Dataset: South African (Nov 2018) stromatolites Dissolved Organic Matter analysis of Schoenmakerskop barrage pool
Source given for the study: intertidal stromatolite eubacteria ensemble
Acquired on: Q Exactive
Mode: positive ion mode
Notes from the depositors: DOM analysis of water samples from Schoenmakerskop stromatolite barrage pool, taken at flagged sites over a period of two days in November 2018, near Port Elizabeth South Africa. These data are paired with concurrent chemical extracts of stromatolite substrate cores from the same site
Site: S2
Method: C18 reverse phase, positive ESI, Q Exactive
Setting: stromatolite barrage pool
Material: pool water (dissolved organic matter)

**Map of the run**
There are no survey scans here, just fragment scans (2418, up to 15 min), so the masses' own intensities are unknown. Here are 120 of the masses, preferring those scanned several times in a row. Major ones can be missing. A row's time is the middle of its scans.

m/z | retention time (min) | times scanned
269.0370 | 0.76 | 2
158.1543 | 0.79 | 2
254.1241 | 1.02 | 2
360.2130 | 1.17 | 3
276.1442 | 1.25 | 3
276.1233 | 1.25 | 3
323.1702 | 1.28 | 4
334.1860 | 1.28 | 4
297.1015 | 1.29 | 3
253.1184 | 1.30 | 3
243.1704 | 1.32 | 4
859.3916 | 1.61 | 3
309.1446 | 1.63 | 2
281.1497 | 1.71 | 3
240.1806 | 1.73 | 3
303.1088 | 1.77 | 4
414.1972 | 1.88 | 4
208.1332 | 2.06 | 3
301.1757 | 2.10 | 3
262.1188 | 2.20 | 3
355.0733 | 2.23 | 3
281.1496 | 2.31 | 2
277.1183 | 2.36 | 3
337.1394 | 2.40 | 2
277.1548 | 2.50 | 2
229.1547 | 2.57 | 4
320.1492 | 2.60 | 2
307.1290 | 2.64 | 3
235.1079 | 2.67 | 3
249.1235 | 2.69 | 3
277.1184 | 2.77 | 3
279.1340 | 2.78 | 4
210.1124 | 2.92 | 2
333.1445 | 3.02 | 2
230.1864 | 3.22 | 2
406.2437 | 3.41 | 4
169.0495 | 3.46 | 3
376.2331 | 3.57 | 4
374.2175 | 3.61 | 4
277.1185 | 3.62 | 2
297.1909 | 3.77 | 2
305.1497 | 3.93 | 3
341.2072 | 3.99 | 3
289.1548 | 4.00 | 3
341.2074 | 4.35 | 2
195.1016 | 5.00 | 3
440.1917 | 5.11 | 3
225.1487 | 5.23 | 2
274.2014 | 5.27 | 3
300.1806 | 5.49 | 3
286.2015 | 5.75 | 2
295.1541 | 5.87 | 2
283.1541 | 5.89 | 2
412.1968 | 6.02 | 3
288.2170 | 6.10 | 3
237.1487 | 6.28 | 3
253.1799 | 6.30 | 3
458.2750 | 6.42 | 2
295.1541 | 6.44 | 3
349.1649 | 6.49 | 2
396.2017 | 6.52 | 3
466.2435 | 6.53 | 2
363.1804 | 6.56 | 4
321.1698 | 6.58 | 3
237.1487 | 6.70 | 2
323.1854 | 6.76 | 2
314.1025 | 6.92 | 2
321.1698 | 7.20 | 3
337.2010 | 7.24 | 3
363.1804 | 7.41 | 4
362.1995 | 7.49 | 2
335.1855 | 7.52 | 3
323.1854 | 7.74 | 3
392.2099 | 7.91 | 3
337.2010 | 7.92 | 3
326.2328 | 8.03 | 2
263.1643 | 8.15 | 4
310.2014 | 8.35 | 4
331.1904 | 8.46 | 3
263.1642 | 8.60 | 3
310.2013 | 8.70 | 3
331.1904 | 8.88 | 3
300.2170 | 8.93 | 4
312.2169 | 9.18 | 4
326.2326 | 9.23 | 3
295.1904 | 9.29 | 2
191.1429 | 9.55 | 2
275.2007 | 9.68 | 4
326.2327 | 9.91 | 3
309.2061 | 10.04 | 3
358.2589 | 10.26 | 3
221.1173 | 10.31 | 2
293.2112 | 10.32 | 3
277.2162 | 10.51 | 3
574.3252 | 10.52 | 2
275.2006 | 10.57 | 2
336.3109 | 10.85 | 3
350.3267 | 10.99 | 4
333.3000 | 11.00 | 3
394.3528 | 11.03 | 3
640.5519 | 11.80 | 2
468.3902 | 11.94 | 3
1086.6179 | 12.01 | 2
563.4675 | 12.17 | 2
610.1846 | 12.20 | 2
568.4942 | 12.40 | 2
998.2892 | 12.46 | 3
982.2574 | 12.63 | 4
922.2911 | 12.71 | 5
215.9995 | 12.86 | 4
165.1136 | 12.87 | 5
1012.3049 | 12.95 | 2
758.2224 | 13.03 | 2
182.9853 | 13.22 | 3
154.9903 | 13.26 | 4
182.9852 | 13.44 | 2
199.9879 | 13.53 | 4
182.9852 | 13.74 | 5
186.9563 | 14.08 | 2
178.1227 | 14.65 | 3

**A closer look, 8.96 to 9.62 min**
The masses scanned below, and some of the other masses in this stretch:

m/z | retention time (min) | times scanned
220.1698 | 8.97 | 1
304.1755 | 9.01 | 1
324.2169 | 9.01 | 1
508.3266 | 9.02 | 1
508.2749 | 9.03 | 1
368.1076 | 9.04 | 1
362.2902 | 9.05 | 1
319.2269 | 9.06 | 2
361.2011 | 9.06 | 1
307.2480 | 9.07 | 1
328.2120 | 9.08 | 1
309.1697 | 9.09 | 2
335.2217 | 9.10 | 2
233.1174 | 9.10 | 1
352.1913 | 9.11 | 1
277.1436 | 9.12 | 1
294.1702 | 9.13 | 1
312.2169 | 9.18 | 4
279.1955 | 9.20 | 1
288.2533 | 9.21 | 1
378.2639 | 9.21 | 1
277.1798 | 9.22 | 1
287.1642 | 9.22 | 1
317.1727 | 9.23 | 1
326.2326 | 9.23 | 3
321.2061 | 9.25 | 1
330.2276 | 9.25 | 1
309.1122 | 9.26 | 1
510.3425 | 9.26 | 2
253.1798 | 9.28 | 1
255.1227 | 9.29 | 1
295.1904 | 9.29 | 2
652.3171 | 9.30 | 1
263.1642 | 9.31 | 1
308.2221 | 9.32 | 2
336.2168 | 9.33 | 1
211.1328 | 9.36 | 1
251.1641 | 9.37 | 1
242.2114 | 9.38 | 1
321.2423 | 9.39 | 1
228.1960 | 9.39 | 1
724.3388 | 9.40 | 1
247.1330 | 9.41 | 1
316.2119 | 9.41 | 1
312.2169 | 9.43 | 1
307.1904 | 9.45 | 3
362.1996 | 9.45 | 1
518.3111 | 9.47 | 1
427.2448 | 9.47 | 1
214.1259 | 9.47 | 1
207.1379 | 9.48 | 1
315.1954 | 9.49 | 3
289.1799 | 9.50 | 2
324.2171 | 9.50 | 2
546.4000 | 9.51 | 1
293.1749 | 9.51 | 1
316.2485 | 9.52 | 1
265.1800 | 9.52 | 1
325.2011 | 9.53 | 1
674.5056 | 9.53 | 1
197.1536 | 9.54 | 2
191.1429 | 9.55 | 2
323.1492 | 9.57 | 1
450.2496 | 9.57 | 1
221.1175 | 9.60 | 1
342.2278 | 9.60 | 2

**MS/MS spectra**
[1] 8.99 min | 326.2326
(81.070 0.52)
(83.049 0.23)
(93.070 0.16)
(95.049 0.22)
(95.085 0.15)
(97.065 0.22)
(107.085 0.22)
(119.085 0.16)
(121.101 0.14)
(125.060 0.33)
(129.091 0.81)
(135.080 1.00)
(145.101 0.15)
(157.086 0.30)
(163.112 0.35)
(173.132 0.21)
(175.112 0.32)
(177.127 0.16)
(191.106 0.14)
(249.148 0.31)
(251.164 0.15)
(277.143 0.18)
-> Likely formula C18H28O4 ([M+NH4]+, ion C18H32NO4+). Confidence 0.94.
Peaks:
  81.070 = C6H9+
  83.049 = C5H7O+
  93.070 = C7H9+
  95.049 = C6H7O+
  95.085 = C7H11+
  97.065 = C6H9O+
  107.085 = C8H11+
  119.085 = C9H11+
  125.060 = C7H9O2+
  129.091 = C7H13O2+
  135.080 = C9H11O+
  145.101 = C11H13+
  157.086 = C8H13O3+
  163.112 = C11H15O+
  173.132 = C13H17+
  175.112 = C12H15O+
  177.127 = C12H17O+
  249.148 = C15H21O3+
  251.164 = C15H23O3+ (C3H9NO lost)

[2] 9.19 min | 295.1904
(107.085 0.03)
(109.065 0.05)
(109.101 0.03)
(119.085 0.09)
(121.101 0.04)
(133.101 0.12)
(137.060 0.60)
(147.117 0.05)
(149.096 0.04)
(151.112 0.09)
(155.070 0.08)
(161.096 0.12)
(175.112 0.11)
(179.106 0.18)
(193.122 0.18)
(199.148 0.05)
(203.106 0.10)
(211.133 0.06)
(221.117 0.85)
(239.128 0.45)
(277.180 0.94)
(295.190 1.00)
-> Likely formula C17H26O4 ([M+H]+, ion C17H27O4+). Confidence 0.98.
Peaks:
  109.065 = C7H9O+
  119.085 = C9H11+
  133.101 = C10H13+
  137.060 = C8H9O2+
  147.117 = C11H15+
  151.112 = C10H15O+
  155.070 = C8H11O3+
  161.096 = C11H13O+
  175.112 = C12H15O+
  179.106 = C11H15O2+
  193.122 = C12H17O2+
  199.148 = C15H19+
  211.133 = C12H19O3+ (C5H8O lost)
  221.117 = C13H17O3+ (C4H10O lost)
  239.128 = C13H19O4+ (C4H8 lost)
  277.180 = C17H25O3+ (H2O lost)
  295.190 = precursor
Candidates for C17H26O4 [M+H]+, with the chance of each:
  CC(C)(C)C1=CC(O)(CCC(=O)O)C=C(C(C)(C)C)C1=O: 15%
  something else: 85%

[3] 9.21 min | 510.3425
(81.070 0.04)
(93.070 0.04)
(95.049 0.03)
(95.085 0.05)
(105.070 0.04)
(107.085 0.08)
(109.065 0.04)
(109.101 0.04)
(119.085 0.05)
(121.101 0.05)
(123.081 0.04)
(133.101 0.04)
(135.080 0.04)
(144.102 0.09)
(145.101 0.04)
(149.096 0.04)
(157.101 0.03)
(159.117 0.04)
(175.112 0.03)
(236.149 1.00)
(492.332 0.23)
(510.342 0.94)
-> Likely formula C28H47NO7 ([M+H]+, ion C28H48NO7+). Confidence 0.85.
Peaks:
  81.070 = C6H9+
  95.085 = C7H11+
  105.070 = C8H9+
  107.085 = C8H11+
  109.101 = C8H13+
  119.085 = C9H11+
  133.101 = C10H13+
  144.102 = C7H14NO2+
  145.101 = C11H13+
  236.149 = C10H22NO5+
  492.332 = C28H46NO6+ (H2O lost)
  510.342 = precursor

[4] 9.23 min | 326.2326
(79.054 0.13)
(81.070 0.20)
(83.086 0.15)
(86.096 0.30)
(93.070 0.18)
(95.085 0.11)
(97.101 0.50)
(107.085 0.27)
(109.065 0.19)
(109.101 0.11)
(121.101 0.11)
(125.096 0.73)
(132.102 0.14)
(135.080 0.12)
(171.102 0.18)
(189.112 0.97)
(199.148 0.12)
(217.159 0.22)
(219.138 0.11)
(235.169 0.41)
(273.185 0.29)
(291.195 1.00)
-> The ion is C18H32NO4+. Confidence 1.00.
Peaks:
  79.054 = C6H7+
  81.070 = C6H9+
  83.086 = C6H11+
  86.096 = C5H12N+
  93.070 = C7H9+
  95.085 = C7H11+
  97.101 = C7H13+
  107.085 = C8H11+
  109.065 = C7H9O+
  109.101 = C8H13+
  125.096 = C8H13O+
  132.102 = C6H14NO2+
  135.080 = C9H11O+
  171.102 = C9H15O3+
  189.112 = C9H17O4+
  199.148 = C15H19+
  217.159 = C15H21O+
  235.169 = C15H23O2+ (C3H9NO2 lost)
  273.185 = C18H25O2+ (2 H2O + NH3 lost)
  291.195 = C18H27O3+ (H2O + NH3 lost)

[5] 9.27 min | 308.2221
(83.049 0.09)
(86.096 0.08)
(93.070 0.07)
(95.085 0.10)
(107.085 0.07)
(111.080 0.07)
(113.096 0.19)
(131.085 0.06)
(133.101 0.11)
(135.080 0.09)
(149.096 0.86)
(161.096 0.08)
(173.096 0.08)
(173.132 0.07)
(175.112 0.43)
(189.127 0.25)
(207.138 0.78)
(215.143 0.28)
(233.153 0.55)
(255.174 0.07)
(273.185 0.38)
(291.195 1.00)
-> The ion is C18H30NO3+. Confidence 1.00.
Peaks:
  83.049 = C5H7O+
  93.070 = C7H9+
  95.085 = C7H11+
  107.085 = C8H11+
  111.080 = C7H11O+
  113.096 = C7H13O+
  131.085 = C10H11+
  133.101 = C10H13+
  135.080 = C9H11O+
  149.096 = C10H13O+
  161.096 = C11H13O+
  173.132 = C13H17+
  175.112 = C12H15O+
  189.127 = C13H17O+
  207.138 = C13H19O2+
  215.143 = C15H19O+
  233.153 = C15H21O2+ (C3H9NO lost)
  255.174 = C18H23O+ (2 H2O + NH3 lost)
  273.185 = C18H25O2+ (H2O + NH3 lost)
  291.195 = C18H27O3+ (NH3 lost)

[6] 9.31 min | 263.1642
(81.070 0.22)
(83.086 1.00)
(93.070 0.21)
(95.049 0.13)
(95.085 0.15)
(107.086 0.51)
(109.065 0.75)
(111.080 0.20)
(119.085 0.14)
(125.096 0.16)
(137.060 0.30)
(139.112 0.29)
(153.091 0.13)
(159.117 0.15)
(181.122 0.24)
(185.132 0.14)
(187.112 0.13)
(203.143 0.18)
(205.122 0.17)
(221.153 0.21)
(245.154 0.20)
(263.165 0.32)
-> The ion is C16H23O3+. Confidence 1.00.
Peaks:
  81.070 = C6H9+
  83.086 = C6H11+
  93.070 = C7H9+
  95.049 = C6H7O+
  95.085 = C7H11+
  107.086 = C8H11+
  109.065 = C7H9O+
  111.080 = C7H11O+
  119.085 = C9H11+
  125.096 = C8H13O+
  137.060 = C8H9O2+
  139.112 = C9H15O+
  153.091 = C9H13O2+
  159.117 = C12H15+
  181.122 = C11H17O2+ (C5H6O lost)
  185.132 = C14H17+ (C2H6O3 lost)
  187.112 = C13H15O+ (C3H8O2 lost)
  203.143 = C14H19O+ (C2H4O2 lost)
  205.122 = C13H17O2+ (C3H6O lost)
  221.153 = C14H21O2+ (C2H2O lost)
  245.154 = C16H21O2+ (H2O lost)
  263.165 = precursor

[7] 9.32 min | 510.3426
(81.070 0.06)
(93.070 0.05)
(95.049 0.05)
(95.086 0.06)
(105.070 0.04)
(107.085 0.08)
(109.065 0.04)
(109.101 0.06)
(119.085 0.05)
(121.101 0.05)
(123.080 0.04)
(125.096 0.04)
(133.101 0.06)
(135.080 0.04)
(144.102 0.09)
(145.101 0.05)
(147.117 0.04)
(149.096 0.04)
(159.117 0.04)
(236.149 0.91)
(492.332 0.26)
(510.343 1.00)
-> Likely formula C28H47NO7 ([M+H]+, ion C28H48NO7+). Confidence 0.85.
Peaks:
  81.070 = C6H9+
  93.070 = C7H9+
  95.049 = C6H7O+
  95.086 = C7H11+
  105.070 = C8H9+
  107.085 = C8H11+
  109.065 = C7H9O+
  109.101 = C8H13+
  119.085 = C9H11+
  123.080 = C8H11O+
  125.096 = C8H13O+
  133.101 = C10H13+
  135.080 = C9H11O+
  144.102 = C7H14NO2+
  145.101 = C11H13+
  147.117 = C11H15+
  149.096 = C10H13O+
  159.117 = C12H15+
  236.149 = C10H22NO5+
  492.332 = C28H46NO6+ (H2O lost)
  510.343 = precursor

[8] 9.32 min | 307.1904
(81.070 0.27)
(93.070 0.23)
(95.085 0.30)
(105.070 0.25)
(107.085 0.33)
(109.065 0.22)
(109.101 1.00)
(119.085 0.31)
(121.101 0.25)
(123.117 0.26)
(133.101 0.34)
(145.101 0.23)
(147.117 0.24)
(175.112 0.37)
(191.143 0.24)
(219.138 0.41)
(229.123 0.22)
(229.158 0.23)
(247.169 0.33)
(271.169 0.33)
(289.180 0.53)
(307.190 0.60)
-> The ion is C18H27O4+. Confidence 1.00.
Peaks:
  81.070 = C6H9+
  93.070 = C7H9+
  95.085 = C7H11+
  105.070 = C8H9+
  107.085 = C8H11+
  109.065 = C7H9O+
  109.101 = C8H13+
  119.085 = C9H11+
  123.117 = C9H15+
  133.101 = C10H13+
  145.101 = C11H13+
  147.117 = C11H15+
  175.112 = C12H15O+
  191.143 = C13H19O+
  219.138 = C14H19O2+ (C4H8O2 lost)
  229.123 = C15H17O2+
  229.158 = C16H21O+ (C2H6O3 lost)
  247.169 = C16H23O2+ (C2H4O2 lost)
  271.169 = C18H23O2+ (2 H2O lost)
  289.180 = C18H25O3+ (H2O lost)
  307.190 = precursor

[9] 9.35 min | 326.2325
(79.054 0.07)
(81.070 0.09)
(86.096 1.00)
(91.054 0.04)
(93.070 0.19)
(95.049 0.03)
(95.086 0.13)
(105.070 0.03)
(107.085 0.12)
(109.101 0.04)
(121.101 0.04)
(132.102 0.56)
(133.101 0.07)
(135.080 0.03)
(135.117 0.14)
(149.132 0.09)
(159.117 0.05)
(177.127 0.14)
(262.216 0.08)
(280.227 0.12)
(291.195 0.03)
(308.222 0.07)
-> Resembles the [M+H]+ spectrum of 3-hydroxylauroyl leucine (CCCCCCCCCC(O)CC(=O)NC(CC(C)C)C(=O)O, m/z 330.2639); the precursor differs by -H4. 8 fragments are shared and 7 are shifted. Formula C18H31NO4, [M+H]+. Likely change: four fewer hydrogens (two more double bonds or rings). Treat the relationship as a lead only.
Peaks:
  79.054 = C6H7+
  81.070 = C6H9+
  86.096 = C5H12N+
  91.054 = C7H7+
  93.070 = C7H9+
  95.086 = C7H11+
  107.085 = C8H11+
  132.102 = C6H14NO2+
  159.117 = C12H15+
  177.127 = C12H17O+
  262.216 = C17H28NO+ (CH2O2 + H2O lost)
  280.227 = C17H30NO2+ (CH2O2 lost)
  308.222 = C18H30NO3+ (H2O lost)

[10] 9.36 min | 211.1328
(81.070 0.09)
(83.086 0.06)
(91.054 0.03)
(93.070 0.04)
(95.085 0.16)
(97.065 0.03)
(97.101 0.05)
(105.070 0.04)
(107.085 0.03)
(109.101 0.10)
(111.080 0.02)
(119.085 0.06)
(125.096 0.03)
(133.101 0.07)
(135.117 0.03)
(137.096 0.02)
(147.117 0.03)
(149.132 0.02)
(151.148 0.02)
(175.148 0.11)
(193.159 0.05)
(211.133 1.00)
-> The ion is C12H19O3+. Confidence 1.00.
Peaks:
  81.070 = C6H9+
  83.086 = C6H11+
  91.054 = C7H7+
  93.070 = C7H9+
  95.085 = C7H11+
  97.065 = C6H9O+
  97.101 = C7H13+
  105.070 = C8H9+
  107.085 = C8H11+
  109.101 = C8H13+
  111.080 = C7H11O+
  119.085 = C9H11+ (C3H8O3 lost)
  125.096 = C8H13O+ (C4H6O2 lost)
  133.101 = C10H13+ (C2H6O3 lost)
  135.117 = C10H15+ (C2H4O3 lost)
  137.096 = C9H13O+ (C3H6O2 lost)
  147.117 = C11H15+ (CH2O2 + H2O lost)
  149.132 = C11H17+ (CH2O3 lost)
  211.133 = precursor

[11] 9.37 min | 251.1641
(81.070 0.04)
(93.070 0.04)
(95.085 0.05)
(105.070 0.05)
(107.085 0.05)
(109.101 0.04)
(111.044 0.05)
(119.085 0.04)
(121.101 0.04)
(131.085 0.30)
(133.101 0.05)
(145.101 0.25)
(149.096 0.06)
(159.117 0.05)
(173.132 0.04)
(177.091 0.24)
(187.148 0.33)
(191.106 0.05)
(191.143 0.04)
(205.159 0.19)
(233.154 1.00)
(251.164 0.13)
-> Likely formula C15H22O3 ([M+H]+, ion C15H23O3+). Confidence 0.91.
Peaks:
  81.070 = C6H9+
  95.085 = C7H11+
  105.070 = C8H9+
  107.085 = C8H11+
  109.101 = C8H13+
  111.044 = C6H7O2+
  119.085 = C9H11+
  131.085 = C10H11+
  133.101 = C10H13+
  145.101 = C11H13+
  149.096 = C10H13O+
  159.117 = C12H15+ (C3H8O3 lost)
  177.091 = C11H13O2+ (C4H10O lost)
  187.148 = C14H19+ (CH2O2 + H2O lost)
  191.106 = C12H15O2+ (C3H8O lost)
  205.159 = C14H21O+ (CH2O2 lost)
  233.154 = C15H21O2+ (H2O lost)
  251.164 = precursor

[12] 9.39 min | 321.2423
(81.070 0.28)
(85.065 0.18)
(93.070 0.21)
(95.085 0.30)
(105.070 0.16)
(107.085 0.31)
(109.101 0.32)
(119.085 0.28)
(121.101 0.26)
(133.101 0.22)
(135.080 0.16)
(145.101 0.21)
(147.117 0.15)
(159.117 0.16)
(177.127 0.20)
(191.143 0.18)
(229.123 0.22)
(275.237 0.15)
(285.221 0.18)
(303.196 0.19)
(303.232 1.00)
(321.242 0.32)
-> Likely formula C20H32O3 ([M+H]+, ion C20H33O3+). Confidence 0.73.
Peaks:
  81.070 = C6H9+
  85.065 = C5H9O+
  93.070 = C7H9+
  95.085 = C7H11+
  105.070 = C8H9+
  107.085 = C8H11+
  109.101 = C8H13+
  119.085 = C9H11+
  133.101 = C10H13+
  135.080 = C9H11O+
  145.101 = C11H13+
  147.117 = C11H15+
  159.117 = C12H15+
  177.127 = C12H17O+
  191.143 = C13H19O+
  275.237 = C19H31O+ (CH2O2 lost)
  285.221 = C20H29O+ (2 H2O lost)
  303.232 = C20H31O2+ (H2O lost)
  321.242 = precursor
Candidates for C20H32O3 [M+H]+, with the chance of each:
  6-Oxocativic acid, CC1=CC(=O)C2C(C)(C)CCCC2(C)C1CCC(C)CC(=O)O: 15%
  12,15-Epoxy-13,14-dimethyloctadeca-12,14,16-trienoic acid, CC=Cc1oc(CCCCCCCCCCC(=O)O)c(C)c1C: 4%
  something else: 81%

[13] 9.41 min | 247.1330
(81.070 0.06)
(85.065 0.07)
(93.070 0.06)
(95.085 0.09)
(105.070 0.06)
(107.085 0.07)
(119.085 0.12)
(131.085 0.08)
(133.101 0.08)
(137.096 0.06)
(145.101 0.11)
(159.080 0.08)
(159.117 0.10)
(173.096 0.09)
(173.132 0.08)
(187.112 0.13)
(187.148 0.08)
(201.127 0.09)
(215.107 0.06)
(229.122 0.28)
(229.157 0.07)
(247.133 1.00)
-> The ion is C15H19O3+. Confidence 1.00.
Peaks:
  81.070 = C6H9+
  85.065 = C5H9O+
  93.070 = C7H9+
  95.085 = C7H11+
  105.070 = C8H9+
  107.085 = C8H11+
  119.085 = C9H11+
  131.085 = C10H11+
  133.101 = C10H13+
  137.096 = C9H13O+
  145.101 = C11H13+
  159.080 = C11H11O+ (C4H8O2 lost)
  159.117 = C12H15+ (C3H4O3 lost)
  173.096 = C12H13O+ (C3H6O2 lost)
  173.132 = C13H17+ (C2H2O3 lost)
  187.112 = C13H15O+ (C2H4O2 lost)
  201.127 = C14H17O+ (CH2O2 lost)
  215.107 = C14H15O2+ (CH4O lost)
  229.122 = C15H17O2+ (H2O lost)
  247.133 = precursor

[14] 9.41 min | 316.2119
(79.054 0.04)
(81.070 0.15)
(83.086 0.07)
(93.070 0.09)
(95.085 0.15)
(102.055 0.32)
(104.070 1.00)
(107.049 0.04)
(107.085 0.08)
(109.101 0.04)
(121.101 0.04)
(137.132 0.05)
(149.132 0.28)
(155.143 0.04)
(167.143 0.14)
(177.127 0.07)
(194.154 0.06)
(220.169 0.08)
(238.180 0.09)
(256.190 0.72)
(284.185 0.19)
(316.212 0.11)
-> Likely formula C16H29NO5 ([M+H]+, ion C16H30NO5+). Confidence 0.88. Class: Carboxylic acids and derivatives.
Peaks:
  81.070 = C6H9+
  83.086 = C6H11+
  93.070 = C7H9+
  95.085 = C7H11+
  102.055 = C4H8NO2+
  104.070 = C4H10NO2+
  107.049 = C7H7O+
  107.085 = C8H11+
  137.132 = C10H17+
  149.132 = C11H17+
  155.143 = C10H19O+
  167.143 = C11H19O+
  194.154 = C12H20NO+
  220.169 = C14H22NO+
  238.180 = C14H24NO2+ (C2H6O3 lost)
  256.190 = C14H26NO3+ (C2H4O2 lost)
  284.185 = C15H26NO4+ (CH4O lost)
  316.212 = precursor

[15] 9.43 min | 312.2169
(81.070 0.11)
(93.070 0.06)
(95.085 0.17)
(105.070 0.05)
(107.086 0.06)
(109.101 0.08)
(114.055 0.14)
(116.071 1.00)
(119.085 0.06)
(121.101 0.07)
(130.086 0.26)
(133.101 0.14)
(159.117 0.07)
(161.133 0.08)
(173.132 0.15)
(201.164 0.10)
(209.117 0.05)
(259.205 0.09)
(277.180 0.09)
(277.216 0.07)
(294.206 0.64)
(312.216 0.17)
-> Likely formula C17H29NO4 ([M+H]+, ion C17H30NO4+). Confidence 0.73. Class: Carboxylic acids and derivatives.
Peaks:
  81.070 = C6H9+
  93.070 = C7H9+
  95.085 = C7H11+
  105.070 = C8H9+
  107.086 = C8H11+
  109.101 = C8H13+
  114.055 = C5H8NO2+
  116.071 = C5H10NO2+
  119.085 = C9H11+
  130.086 = C6H12NO2+
  133.101 = C10H13+
  159.117 = C12H15+
  161.133 = C12H17+
  201.164 = C15H21+
  209.117 = C12H17O3+
  277.180 = C17H25O3+ (H2O + NH3 lost)
  294.206 = C17H28NO3+ (H2O lost)
  312.216 = precursor

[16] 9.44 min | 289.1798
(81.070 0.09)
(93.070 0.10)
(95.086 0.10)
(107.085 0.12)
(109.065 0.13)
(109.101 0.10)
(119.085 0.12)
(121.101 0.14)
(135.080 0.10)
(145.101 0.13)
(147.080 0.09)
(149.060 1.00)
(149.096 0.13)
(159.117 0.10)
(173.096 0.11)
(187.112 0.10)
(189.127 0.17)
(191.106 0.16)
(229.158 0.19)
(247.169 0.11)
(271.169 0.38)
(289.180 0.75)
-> The ion is C18H25O3+. Confidence 1.00.
Peaks:
  81.070 = C6H9+
  93.070 = C7H9+
  95.086 = C7H11+
  107.085 = C8H11+
  109.065 = C7H9O+
  109.101 = C8H13+
  119.085 = C9H11+
  135.080 = C9H11O+
  145.101 = C11H13+
  147.080 = C10H11O+
  149.060 = C9H9O2+
  149.096 = C10H13O+
  159.117 = C12H15+
  173.096 = C12H13O+
  187.112 = C13H15O+
  189.127 = C13H17O+
  191.106 = C12H15O2+ (C6H10O lost)
  229.158 = C16H21O+ (C2H4O2 lost)
  247.169 = C16H23O2+ (C2H2O lost)
  271.169 = C18H23O2+ (H2O lost)
  289.180 = precursor

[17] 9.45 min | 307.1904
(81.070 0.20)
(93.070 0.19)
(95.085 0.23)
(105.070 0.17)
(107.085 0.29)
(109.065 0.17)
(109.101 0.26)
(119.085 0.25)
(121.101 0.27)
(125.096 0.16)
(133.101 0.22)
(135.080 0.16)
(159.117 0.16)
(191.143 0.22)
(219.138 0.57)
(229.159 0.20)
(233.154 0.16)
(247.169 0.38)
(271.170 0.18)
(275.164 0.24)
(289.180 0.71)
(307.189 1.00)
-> The ion is C18H27O4+. Confidence 1.00.
Peaks:
  81.070 = C6H9+
  93.070 = C7H9+
  95.085 = C7H11+
  105.070 = C8H9+
  107.085 = C8H11+
  109.065 = C7H9O+
  109.101 = C8H13+
  119.085 = C9H11+
  125.096 = C8H13O+
  133.101 = C10H13+
  135.080 = C9H11O+
  159.117 = C12H15+
  191.143 = C13H19O+
  219.138 = C14H19O2+ (C4H8O2 lost)
  229.159 = C16H21O+ (C2H6O3 lost)
  233.154 = C15H21O2+ (C3H6O2 lost)
  247.169 = C16H23O2+ (C2H4O2 lost)
  271.170 = C18H23O2+ (2 H2O lost)
  275.164 = C17H23O3+ (CH4O lost)
  289.180 = C18H25O3+ (H2O lost)
  307.189 = precursor

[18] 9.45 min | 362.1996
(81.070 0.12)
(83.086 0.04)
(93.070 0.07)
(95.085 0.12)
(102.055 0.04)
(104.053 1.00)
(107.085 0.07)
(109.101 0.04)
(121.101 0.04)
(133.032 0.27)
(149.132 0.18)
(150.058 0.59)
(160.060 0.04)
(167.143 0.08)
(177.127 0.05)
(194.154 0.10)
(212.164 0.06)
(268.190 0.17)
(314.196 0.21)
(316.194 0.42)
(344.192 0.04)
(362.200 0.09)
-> Likely formula C17H31NO5S ([M+H]+, ion C17H32NO5S+). Confidence 0.99. Class: Carboxylic acids and derivatives.
Peaks:
  81.070 = C6H9+
  83.086 = C6H11+
  93.070 = C7H9+
  95.085 = C7H11+
  102.055 = C4H8NO2+
  104.053 = C4H10NS+
  107.085 = C8H11+
  109.101 = C8H13+
  133.032 = C5H9O2S+
  149.132 = C11H17+
  150.058 = C5H12NO2S+
  160.060 = C6H10NO4+
  167.143 = C11H19O+
  177.127 = C12H17O+
  194.154 = C12H20NO+
  212.164 = C12H22NO2+
  268.190 = C15H26NO3+ (C2H6O2S lost)
  314.196 = C16H28NO5+ (CH4S lost)
  316.194 = C16H30NO3S+ (CH2O2 lost)
  362.200 = precursor

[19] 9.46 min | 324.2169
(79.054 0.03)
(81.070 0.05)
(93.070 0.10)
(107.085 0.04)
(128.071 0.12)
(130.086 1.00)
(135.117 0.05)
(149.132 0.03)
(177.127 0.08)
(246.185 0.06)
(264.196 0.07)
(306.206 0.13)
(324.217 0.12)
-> The ion is C18H30NO4+. Confidence 0.99.
Peaks:
  81.070 = C6H9+
  93.070 = C7H9+
  107.085 = C8H11+
  128.071 = C6H10NO2+
  130.086 = C6H12NO2+
  135.117 = C10H15+
  177.127 = C12H17O+
  246.185 = C16H24NO+ (C2H6O3 lost)
  264.196 = C16H26NO2+ (C2H4O2 lost)
  306.206 = C18H28NO3+ (H2O lost)
  324.217 = precursor

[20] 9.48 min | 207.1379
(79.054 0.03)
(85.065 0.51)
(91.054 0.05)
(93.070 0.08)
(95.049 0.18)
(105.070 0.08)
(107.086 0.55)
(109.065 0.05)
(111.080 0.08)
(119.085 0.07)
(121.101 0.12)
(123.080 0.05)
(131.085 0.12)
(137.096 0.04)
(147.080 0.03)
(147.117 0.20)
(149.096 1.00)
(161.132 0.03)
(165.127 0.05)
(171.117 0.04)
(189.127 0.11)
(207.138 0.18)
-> The ion is C13H19O2+. Confidence 1.00.
Peaks:
  85.065 = C5H9O+
  91.054 = C7H7+
  93.070 = C7H9+
  95.049 = C6H7O+
  105.070 = C8H9+
  107.086 = C8H11+
  109.065 = C7H9O+ (C6H10O lost)
  111.080 = C7H11O+ (C6H8O lost)
  119.085 = C9H11+ (C4H8O2 lost)
  123.080 = C8H11O+ (C5H8O lost)
  131.085 = C10H11+ (C3H8O2 lost)
  137.096 = C9H13O+ (C4H6O lost)
  147.117 = C11H15+ (C2H4O2 lost)
  149.096 = C10H13O+ (C3H6O lost)
  165.127 = C11H17O+ (C2H2O lost)
  171.117 = C13H15+ (2 H2O lost)
  189.127 = C13H17O+ (H2O lost)
  207.138 = precursor

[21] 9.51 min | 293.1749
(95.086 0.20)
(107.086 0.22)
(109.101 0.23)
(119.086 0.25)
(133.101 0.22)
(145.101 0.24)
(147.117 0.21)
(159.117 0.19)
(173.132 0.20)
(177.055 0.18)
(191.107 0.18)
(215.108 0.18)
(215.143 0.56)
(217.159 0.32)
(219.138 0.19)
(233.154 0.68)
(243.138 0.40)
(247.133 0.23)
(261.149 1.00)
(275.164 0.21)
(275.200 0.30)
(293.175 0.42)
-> The ion is C17H25O4+. Confidence 1.00.
Peaks:
  95.086 = C7H11+
  107.086 = C8H11+
  109.101 = C8H13+
  119.086 = C9H11+
  133.101 = C10H13+
  145.101 = C11H13+
  147.117 = C11H15+
  159.117 = C12H15+
  173.132 = C13H17+
  177.055 = C10H9O3+
  191.107 = C12H15O2+
  215.143 = C15H19O+ (C2H6O3 lost)
  217.159 = C15H21O+ (C2H4O3 lost)
  219.138 = C14H19O2+ (C3H6O2 lost)
  233.154 = C15H21O2+ (C2H4O2 lost)
  243.138 = C16H19O2+
  247.133 = C15H19O3+ (C2H6O lost)
  261.149 = C16H21O3+ (CH4O lost)
  275.164 = C17H23O3+ (H2O lost)
  293.175 = precursor

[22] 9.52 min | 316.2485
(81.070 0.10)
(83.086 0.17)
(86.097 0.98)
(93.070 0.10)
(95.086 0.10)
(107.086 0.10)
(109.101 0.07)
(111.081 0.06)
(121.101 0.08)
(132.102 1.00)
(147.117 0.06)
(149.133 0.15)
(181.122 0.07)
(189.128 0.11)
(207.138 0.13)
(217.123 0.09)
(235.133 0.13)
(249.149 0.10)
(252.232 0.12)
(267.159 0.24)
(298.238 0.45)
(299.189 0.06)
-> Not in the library, but it fragments like 3-hydroxydecanoyl leucine (CCCCCCCC(O)CC(=O)NC(CC(C)C)C(=O)O) offset by +14.0157 = +CH2. (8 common, 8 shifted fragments) So [M+H]+ of C17H33NO4. The link is tentative.
Peaks:
  81.070 = C6H9+
  83.086 = C6H11+
  86.097 = C5H12N+
  93.070 = C7H9+
  95.086 = C7H11+
  107.086 = C8H11+
  109.101 = C8H13+
  111.081 = C7H11O+
  132.102 = C6H14NO2+
  149.133 = C11H17+
  252.232 = C16H30NO+ (CH2O2 + H2O lost)
  298.238 = C17H32NO3+ (H2O lost)

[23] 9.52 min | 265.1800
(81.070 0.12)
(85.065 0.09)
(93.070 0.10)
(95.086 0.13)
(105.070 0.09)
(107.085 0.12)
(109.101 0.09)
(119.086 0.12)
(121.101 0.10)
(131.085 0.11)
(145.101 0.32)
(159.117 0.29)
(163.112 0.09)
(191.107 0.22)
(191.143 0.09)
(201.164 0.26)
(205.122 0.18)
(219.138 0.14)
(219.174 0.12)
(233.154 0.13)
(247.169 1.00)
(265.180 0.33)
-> The ion is C16H25O3+. Confidence 1.00.
Peaks:
  81.070 = C6H9+
  85.065 = C5H9O+
  93.070 = C7H9+
  95.086 = C7H11+
  105.070 = C8H9+
  107.085 = C8H11+
  109.101 = C8H13+
  119.086 = C9H11+
  131.085 = C10H11+
  145.101 = C11H13+
  159.117 = C12H15+
  163.112 = C11H15O+
  191.107 = C12H15O2+ (C4H10O lost)
  191.143 = C13H19O+ (C3H6O2 lost)
  201.164 = C15H21+ (CH2O2 + H2O lost)
  205.122 = C13H17O2+ (C3H8O lost)
  219.138 = C14H19O2+ (C2H6O lost)
  219.174 = C15H23O+ (CH2O2 lost)
  233.154 = C15H21O2+ (CH4O lost)
  247.169 = C16H23O2+ (H2O lost)
  265.180 = precursor

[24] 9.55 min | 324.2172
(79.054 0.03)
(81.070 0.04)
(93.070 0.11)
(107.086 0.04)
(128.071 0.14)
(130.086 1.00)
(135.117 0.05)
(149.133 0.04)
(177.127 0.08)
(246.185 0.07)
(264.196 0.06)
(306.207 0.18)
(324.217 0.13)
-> The ion is C18H30NO4+. Confidence 0.99.
Peaks:
  81.070 = C6H9+
  93.070 = C7H9+
  107.086 = C8H11+
  128.071 = C6H10NO2+
  130.086 = C6H12NO2+
  135.117 = C10H15+
  177.127 = C12H17O+
  246.185 = C16H24NO+ (C2H6O3 lost)
  264.196 = C16H26NO2+ (C2H4O2 lost)
  306.207 = C18H28NO3+ (H2O lost)
  324.217 = precursor

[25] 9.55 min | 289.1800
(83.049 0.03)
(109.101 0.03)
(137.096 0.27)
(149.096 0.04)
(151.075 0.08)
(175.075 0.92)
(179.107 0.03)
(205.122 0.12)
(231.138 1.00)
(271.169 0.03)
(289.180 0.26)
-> The ion is C18H25O3+. Confidence 1.00.
Peaks:
  137.096 = C9H13O+
  151.075 = C9H11O2+
  175.075 = C11H11O2+
  205.122 = C13H17O2+ (C5H8O lost)
  231.138 = C15H19O2+ (C3H6O lost)
  289.180 = precursor

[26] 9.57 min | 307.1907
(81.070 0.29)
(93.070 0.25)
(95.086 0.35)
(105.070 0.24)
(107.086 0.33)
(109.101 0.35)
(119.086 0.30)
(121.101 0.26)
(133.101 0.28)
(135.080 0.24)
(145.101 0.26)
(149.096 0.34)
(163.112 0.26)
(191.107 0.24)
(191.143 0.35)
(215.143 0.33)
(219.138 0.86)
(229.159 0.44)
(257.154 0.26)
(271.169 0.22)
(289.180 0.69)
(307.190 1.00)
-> The ion is C18H27O4+. Confidence 1.00.
Peaks:
  81.070 = C6H9+
  93.070 = C7H9+
  95.086 = C7H11+
  105.070 = C8H9+
  107.086 = C8H11+
  109.101 = C8H13+
  119.086 = C9H11+
  133.101 = C10H13+
  135.080 = C9H11O+
  145.101 = C11H13+
  149.096 = C10H13O+
  163.112 = C11H15O+
  191.107 = C12H15O2+
  191.143 = C13H19O+
  215.143 = C15H19O+ (C3H8O3 lost)
  219.138 = C14H19O2+ (C4H8O2 lost)
  229.159 = C16H21O+ (C2H6O3 lost)
  257.154 = C17H21O2+
  271.169 = C18H23O2+ (2 H2O lost)
  289.180 = C18H25O3+ (H2O lost)
  307.190 = precursor

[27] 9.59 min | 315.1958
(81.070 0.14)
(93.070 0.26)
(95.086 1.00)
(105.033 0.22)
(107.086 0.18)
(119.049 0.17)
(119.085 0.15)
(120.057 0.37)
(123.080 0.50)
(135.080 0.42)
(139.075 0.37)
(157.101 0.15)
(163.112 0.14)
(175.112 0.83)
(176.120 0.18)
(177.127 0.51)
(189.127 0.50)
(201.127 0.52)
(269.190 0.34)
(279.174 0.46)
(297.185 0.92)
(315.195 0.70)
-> The ion is C20H27O3+. Confidence 1.00.
Peaks:
  81.070 = C6H9+
  93.070 = C7H9+
  95.086 = C7H11+
  105.033 = C7H5O+
  107.086 = C8H11+
  119.049 = C8H7O+
  119.085 = C9H11+
  120.057 = C8H8O+•
  123.080 = C8H11O+
  135.080 = C9H11O+
  139.075 = C8H11O2+
  157.101 = C12H13+
  163.112 = C11H15O+
  175.112 = C12H15O+
  176.120 = C12H16O+•
  177.127 = C12H17O+
  189.127 = C13H17O+
  201.127 = C14H17O+
  269.190 = C19H25O+ (CH2O2 lost)
  279.174 = C20H23O+ (2 H2O lost)
  297.185 = C20H25O2+ (H2O lost)
  315.195 = precursor

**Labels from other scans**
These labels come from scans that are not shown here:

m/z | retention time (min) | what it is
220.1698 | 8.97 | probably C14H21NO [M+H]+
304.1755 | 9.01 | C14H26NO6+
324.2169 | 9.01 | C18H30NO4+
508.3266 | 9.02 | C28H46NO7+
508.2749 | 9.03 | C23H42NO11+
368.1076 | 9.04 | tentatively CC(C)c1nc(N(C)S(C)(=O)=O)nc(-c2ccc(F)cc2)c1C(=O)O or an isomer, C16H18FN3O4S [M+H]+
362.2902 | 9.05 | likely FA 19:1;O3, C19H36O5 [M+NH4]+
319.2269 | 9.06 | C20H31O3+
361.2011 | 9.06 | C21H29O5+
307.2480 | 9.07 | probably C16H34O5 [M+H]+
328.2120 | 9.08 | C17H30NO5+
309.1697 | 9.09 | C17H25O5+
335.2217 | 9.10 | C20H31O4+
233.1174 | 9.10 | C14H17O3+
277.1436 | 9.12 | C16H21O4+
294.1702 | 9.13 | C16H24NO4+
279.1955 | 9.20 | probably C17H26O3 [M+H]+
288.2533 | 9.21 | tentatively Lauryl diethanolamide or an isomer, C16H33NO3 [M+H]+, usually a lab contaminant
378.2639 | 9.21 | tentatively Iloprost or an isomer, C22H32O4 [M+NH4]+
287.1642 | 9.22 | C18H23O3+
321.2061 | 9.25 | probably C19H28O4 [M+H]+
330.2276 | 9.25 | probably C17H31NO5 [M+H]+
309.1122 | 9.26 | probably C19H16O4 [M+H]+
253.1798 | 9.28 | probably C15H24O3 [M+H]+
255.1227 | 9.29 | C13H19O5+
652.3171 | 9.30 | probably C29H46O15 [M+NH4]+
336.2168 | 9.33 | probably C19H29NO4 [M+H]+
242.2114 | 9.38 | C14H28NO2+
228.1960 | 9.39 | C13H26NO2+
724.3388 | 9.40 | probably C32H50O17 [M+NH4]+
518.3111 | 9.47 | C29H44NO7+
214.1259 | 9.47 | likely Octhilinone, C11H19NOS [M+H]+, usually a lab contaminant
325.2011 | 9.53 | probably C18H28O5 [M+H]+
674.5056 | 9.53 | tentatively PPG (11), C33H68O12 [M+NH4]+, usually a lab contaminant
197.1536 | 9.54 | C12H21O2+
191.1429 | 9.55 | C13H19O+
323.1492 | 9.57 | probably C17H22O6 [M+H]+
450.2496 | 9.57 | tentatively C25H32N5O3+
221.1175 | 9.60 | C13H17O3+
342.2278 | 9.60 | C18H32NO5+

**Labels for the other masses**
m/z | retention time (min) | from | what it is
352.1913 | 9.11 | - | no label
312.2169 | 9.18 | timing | probably [M+H-H2O]+ of the molecule that gives 330.2276 (C17H31NO5)
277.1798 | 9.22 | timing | probably [M+H-H2O]+ of the molecule that gives 295.1904 (C17H26O4)
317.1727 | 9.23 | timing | probably [M+Na]+ of the molecule that gives 295.1904 (C17H26O4)
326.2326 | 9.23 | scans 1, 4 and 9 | probably C18H28O4 [M+NH4]+
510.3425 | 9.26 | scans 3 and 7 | probably C28H47NO7 [M+H]+
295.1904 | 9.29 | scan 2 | probably C17H26O4 [M+H]+
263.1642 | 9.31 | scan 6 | C16H23O3+
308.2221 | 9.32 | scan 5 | C18H30NO3+
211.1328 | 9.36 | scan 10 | C12H19O3+
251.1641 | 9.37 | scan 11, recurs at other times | probably C15H22O3 [M+H]+ (perhaps background, or a peak's tail)
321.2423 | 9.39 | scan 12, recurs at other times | probably C20H32O3 [M+H]+ (perhaps background, or a peak's tail)
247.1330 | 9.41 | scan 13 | C15H19O3+
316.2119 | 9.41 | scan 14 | probably C16H29NO5 [M+H]+
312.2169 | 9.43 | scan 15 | probably C17H29NO4 [M+H]+
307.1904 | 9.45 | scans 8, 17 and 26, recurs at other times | C18H27O4+ (perhaps background, or a peak's tail)
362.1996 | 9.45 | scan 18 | probably C17H31NO5S [M+H]+
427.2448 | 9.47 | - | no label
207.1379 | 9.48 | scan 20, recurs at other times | C13H19O2+ (perhaps background, or a peak's tail)
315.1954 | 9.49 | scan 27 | C20H27O3+
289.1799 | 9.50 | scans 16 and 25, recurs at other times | C18H25O3+ (perhaps background, or a peak's tail)
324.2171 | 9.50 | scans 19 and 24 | C18H30NO4+
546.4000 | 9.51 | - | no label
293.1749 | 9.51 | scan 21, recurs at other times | C17H25O4+ (perhaps background, or a peak's tail)
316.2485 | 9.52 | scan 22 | probably C17H33NO4 [M+H]+
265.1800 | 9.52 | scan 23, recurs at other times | C16H25O3+ (perhaps background, or a peak's tail)

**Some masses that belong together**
- At 9.25 min, 2 masses probably come from one molecule, C17H31NO5: 330.2276 [M+H]+ and 312.2169 [M+H-H2O]+.
- At 9.29 min, 3 masses probably come from one molecule, C17H26O4: 295.1904 [M+H]+, 317.1727 [M+Na]+ and 277.1798 [M+H-H2O]+.